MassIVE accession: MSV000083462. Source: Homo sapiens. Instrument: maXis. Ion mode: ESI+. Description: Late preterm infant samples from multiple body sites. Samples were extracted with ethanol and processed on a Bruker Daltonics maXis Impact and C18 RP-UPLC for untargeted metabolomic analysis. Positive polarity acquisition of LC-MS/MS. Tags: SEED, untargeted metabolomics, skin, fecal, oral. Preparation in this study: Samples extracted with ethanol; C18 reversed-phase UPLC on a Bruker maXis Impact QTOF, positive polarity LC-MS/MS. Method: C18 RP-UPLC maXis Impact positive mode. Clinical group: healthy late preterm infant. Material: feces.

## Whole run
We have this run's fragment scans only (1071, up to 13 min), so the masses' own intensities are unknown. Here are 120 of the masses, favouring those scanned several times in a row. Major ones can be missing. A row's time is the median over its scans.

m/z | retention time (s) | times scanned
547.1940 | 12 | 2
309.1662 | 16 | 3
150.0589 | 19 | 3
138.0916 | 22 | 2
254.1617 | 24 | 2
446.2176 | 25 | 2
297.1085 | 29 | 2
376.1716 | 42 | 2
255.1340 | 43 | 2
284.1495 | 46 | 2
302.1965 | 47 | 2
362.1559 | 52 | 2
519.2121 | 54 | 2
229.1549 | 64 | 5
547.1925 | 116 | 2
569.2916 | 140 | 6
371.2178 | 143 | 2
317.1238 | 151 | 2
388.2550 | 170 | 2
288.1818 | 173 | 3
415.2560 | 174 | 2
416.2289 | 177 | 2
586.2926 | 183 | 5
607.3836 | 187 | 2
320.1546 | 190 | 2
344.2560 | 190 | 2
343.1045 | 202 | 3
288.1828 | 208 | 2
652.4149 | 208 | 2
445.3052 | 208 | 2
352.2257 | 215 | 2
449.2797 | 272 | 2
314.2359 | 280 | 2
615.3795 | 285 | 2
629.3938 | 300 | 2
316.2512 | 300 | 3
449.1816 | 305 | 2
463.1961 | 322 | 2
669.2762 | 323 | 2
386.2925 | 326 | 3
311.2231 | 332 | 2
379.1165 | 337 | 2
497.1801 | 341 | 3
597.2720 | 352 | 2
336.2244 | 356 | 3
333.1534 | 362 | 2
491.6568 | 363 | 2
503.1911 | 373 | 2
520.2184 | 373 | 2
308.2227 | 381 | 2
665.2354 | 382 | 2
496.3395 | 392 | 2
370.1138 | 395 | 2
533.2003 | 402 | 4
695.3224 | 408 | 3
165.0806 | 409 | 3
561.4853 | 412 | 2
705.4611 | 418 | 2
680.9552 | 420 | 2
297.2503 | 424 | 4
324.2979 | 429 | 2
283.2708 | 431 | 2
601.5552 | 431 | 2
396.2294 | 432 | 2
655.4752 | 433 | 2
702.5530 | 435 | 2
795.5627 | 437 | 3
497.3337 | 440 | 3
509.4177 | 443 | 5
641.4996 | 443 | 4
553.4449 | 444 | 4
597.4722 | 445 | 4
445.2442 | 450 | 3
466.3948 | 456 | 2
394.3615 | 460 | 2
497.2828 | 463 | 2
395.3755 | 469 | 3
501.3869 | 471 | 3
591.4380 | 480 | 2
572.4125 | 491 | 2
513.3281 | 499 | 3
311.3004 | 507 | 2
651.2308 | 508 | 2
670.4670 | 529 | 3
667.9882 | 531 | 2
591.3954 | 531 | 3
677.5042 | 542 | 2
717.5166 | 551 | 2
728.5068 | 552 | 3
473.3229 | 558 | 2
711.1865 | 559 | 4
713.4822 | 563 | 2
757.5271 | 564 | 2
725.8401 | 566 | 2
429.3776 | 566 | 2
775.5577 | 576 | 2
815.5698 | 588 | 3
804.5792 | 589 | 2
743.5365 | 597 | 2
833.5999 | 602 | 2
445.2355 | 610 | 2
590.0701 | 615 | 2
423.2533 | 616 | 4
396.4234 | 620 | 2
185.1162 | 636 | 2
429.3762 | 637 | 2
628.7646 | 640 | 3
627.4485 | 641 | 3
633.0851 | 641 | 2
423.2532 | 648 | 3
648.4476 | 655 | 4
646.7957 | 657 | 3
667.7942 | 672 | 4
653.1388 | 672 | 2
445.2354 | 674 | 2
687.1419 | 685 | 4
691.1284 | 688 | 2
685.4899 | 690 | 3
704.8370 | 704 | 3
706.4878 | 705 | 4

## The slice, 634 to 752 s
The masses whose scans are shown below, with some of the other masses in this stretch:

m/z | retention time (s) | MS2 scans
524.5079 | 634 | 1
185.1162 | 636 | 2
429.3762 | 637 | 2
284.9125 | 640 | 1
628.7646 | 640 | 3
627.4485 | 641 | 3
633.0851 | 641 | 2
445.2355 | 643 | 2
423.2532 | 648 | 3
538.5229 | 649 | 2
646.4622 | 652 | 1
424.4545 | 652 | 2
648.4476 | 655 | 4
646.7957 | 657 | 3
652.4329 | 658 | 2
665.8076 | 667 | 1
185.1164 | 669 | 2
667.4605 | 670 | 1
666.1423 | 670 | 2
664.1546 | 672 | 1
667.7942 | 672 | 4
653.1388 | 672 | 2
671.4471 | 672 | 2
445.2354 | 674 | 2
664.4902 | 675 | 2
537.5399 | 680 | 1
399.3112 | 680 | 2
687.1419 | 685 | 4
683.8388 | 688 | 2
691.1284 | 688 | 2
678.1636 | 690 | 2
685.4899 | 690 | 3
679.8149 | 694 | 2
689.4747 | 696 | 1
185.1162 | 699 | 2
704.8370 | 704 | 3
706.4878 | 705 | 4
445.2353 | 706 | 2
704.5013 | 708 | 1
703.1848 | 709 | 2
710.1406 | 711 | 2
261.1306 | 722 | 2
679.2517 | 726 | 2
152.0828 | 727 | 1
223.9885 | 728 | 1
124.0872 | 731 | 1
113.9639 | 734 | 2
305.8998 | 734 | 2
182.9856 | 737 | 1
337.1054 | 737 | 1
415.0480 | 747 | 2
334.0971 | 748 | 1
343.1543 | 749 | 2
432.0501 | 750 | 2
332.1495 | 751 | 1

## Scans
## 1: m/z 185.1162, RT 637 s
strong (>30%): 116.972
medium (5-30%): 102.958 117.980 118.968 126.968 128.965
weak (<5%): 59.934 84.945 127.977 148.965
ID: Likely inorganic or metal-containing ion.

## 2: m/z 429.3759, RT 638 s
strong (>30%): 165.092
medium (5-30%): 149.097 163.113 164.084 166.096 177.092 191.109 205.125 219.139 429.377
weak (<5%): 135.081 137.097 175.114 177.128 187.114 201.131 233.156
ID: C29H49O2+; most likely C29H48O2 as [M+H]+. No structure assigned. Likely class: Prenol lipids.
Fragment ions:
- 149.097 = C10H13O+
- 163.113 = C11H15O+
- 165.092 = C10H13O2+
- 177.092 = C11H13O2+
- 187.114 = C13H15O+
- 191.109 = C12H15O2+
- 205.125 = C13H17O2+
- 219.139 = C14H19O2+
- 429.377 = precursor

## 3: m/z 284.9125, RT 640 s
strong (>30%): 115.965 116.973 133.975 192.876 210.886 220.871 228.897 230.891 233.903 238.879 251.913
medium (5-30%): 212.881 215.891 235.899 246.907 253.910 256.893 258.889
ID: Likely inorganic or metal-containing ion.

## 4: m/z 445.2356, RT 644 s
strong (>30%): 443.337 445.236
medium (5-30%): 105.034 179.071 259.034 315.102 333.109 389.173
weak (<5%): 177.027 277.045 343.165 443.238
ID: Best ion formula, uncertain: C20H39NaO7P+. Much of the strong signal is not assigned to this ion.

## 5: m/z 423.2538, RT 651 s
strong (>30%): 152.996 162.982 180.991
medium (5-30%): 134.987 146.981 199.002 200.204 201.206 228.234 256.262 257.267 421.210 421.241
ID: Tentatively dibutyl 2-dibutoxyphosphorylbutanedioate, CCCCOC(=O)CC(C(=O)OCCCC)P(=O)(OCCCC)OCCCC (C20H39O7P, [M+H]+). Another ion of the same compound would help confirm this.
Fragment ions:
- 152.996 = C3H6O5P+
- 180.991 = C4H6O6P+

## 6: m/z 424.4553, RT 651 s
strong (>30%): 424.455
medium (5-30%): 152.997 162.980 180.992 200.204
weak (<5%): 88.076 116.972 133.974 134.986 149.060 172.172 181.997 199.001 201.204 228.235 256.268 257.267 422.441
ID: Best ion formula, uncertain: C28H58NO+. A better scan would help confirm this.

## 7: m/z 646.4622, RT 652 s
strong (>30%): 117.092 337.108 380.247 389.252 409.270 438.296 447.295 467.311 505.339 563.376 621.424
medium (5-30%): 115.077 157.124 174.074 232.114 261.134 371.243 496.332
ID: Low-mass fragments fit 157.124 C9H17O2+, 115.077 C6H11O2+.

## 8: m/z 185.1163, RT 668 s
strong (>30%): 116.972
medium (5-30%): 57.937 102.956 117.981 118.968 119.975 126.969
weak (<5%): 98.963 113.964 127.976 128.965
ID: Likely inorganic or metal-containing ion.

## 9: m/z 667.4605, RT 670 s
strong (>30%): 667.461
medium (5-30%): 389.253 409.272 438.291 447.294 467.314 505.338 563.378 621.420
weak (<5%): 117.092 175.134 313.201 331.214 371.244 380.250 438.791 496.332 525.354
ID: Neutral losses: C2H6O to 621.420.

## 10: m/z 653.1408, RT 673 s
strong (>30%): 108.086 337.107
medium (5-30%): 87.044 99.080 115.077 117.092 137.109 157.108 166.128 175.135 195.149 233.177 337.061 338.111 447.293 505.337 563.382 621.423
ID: Low-mass fragments fit 137.109 C8H13N2+, 87.044 C4H7O2+.

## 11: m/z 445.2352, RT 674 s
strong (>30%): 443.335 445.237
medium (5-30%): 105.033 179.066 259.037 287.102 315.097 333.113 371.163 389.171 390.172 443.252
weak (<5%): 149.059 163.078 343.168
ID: Best ion formula, uncertain: C20H39NaO7P+.

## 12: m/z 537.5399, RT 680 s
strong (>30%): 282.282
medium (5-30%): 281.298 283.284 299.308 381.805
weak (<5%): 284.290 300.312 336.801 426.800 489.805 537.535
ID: [M+H]+ of C34H68N2O2; a weak lead is N-[2-(hexadecanoylamino)ethyl]hexadecanamide, CCCCCCCCCCCCCCCC(=O)NCCNC(=O)CCCCCCCCCCCCCCC or something close to it. Likely class: Fatty Acyls.
Fragment ions:
- 281.298 = C18H37N2+
- 282.282 = C18H36NO+
- 299.308 = C18H39N2O+
- 537.535 = precursor

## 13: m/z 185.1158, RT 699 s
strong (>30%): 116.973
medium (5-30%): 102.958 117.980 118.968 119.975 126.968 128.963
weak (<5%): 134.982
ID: Likely inorganic or metal-containing ion.

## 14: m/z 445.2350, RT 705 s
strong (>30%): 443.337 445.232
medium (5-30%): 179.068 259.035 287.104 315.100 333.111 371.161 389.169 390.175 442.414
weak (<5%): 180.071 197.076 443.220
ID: Best ion formula, uncertain: C20H39NaO7P+.

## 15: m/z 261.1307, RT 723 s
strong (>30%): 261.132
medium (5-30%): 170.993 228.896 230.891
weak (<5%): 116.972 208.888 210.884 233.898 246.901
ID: Likely inorganic or metal-containing ion. A better scan would help confirm this.

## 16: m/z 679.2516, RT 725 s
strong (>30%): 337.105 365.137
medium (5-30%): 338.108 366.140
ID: Formula candidates: C40H39O10+ 0.08.

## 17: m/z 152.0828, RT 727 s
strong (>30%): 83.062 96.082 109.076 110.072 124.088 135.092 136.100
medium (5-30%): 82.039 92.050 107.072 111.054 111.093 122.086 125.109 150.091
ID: C7H10N3O+; most likely C7H9N3O as [M+H]+. No structure assigned.
Fragment ions:
- 82.039 = C3H4N3+ (loss of C4H6O)
- 83.062 = C4H7N2+ (loss of C3H3NO)
- 92.050 = C6H6N+ (loss of CH4N2O)
- 96.082 = C6H10N+ (loss of CN2O)
- 109.076 = C6H9N2+ (loss of HNCO)
- 110.072 = C5H8N3+ (loss of C2H2O)
- 124.088 = C6H10N3+ (loss of CO)
Ranked candidates for C7H11N3O2 [M+H-H2O]+:
- 1-Methyl-L-histidine, Cn1cnc(CC(N)C(=O)O)c1: 0.17
- other: 0.83

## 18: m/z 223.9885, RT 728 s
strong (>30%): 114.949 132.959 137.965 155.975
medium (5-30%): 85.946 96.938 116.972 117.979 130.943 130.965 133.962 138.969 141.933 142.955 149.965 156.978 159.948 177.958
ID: Likely inorganic or metal-containing ion.

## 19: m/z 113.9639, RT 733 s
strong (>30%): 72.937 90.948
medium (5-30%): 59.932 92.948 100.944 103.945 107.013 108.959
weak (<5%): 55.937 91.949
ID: Likely inorganic or metal-containing ion.

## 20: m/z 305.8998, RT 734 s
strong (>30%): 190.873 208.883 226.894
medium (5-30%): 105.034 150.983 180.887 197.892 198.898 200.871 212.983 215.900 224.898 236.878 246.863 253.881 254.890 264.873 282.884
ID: Likely inorganic or metal-containing ion.

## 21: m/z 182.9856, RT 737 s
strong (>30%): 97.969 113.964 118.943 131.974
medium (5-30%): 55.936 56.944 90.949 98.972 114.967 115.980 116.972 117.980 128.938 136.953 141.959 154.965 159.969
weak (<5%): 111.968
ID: Likely inorganic or metal-containing ion.

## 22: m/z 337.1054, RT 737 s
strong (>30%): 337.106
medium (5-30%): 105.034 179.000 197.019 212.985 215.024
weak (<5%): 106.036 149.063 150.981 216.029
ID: Best ion formula, uncertain: C18H18NaO5+. A better scan would help confirm this.

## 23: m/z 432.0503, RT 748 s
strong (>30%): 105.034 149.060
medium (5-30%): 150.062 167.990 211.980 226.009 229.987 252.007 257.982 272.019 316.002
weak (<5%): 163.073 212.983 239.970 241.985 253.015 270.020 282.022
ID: Formula candidates: C18H14N3O8S+ 0.12.

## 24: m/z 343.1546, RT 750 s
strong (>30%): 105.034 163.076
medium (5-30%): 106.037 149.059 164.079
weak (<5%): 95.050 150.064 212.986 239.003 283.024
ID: Tentatively Di(propylene glycol) dibenzoate, CC(COCC(C)OC(=O)c1ccccc1)OC(=O)c1ccccc1 (C20H22O5, [M+H]+). Likely class: Benzene and substituted derivatives.
Fragment ions:
- 105.034 = C7H5O+
- 149.059 = C9H9O2+
- 163.076 = C10H11O2+
Ranked candidates for C20H22O5 [M+H]+:
- Di(propylene glycol) dibenzoate, CC(COCC(C)OC(=O)c1ccccc1)OC(=O)c1ccccc1: 0.60
- 2-(2-benzoyloxypropoxy)propyl benzoate, CC(COC(=O)c1ccccc1)OCC(C)OC(=O)c1ccccc1: 0.11
- 3-(3-benzoyloxypropoxy)propyl benzoate, O=C(OCCCOCCCOC(=O)c1ccccc1)c1ccccc1: 0.10
- 2-(1-benzoyloxypropan-2-yloxy)propyl benzoate, CC(COC(=O)c1ccccc1)OC(C)COC(=O)c1ccccc1: 0.09
- other: 0.10

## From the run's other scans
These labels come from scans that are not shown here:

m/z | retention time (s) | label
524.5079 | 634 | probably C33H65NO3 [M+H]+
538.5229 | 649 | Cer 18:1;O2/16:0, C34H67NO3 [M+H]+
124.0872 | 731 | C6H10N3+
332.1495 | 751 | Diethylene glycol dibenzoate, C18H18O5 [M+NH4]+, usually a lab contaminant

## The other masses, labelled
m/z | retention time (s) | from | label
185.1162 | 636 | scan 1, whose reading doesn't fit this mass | not assigned
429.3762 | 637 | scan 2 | probably C29H48O2 [M+H]+
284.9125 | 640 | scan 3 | probably an inorganic or metal-containing ion
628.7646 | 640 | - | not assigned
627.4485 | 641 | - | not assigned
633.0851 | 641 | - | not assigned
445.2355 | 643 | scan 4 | tentatively C20H39NaO7P+ (the spectrum may be mixed)
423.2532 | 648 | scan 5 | tentatively dibutyl 2-dibutoxyphosphorylbutanedioate, C20H39O7P [M+H]+, usually a lab contaminant
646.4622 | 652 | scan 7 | not assigned
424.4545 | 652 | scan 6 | tentatively C28H58NO+
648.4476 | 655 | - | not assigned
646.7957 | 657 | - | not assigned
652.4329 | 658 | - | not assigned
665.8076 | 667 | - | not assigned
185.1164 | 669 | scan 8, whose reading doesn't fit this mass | not assigned
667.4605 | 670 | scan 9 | not assigned
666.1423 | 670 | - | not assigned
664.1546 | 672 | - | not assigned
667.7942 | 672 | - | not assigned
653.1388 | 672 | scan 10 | not assigned
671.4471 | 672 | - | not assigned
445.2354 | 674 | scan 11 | tentatively C20H39NaO7P+
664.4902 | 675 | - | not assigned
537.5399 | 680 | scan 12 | tentatively N-[2-(hexadecanoylamino)ethyl]hexadecanamide or an isomer, C34H68N2O2 [M+H]+, usually a lab contaminant
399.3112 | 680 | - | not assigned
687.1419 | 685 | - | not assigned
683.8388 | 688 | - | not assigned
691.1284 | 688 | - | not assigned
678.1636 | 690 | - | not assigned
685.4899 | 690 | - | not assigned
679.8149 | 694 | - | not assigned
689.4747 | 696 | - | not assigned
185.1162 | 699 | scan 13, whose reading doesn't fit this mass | not assigned
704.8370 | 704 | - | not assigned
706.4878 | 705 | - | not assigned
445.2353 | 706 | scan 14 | tentatively C20H39NaO7P+
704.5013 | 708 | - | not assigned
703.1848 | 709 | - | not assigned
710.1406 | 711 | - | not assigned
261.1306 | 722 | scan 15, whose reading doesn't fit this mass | not assigned
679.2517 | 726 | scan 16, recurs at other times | not assigned (perhaps background, or a peak's tail)
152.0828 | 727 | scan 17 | probably C7H9N3O [M+H]+
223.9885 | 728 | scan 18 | probably an inorganic or metal-containing ion
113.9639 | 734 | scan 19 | probably an inorganic or metal-containing ion
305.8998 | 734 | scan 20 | probably an inorganic or metal-containing ion
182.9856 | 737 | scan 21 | probably an inorganic or metal-containing ion
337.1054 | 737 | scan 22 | tentatively C18H18NaO5+
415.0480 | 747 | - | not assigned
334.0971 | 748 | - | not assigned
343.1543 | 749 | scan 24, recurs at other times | tentatively Di(propylene glycol) dibenzoate, C20H22O5 [M+H]+, usually a lab contaminant (perhaps background, or a peak's tail)
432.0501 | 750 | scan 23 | not assigned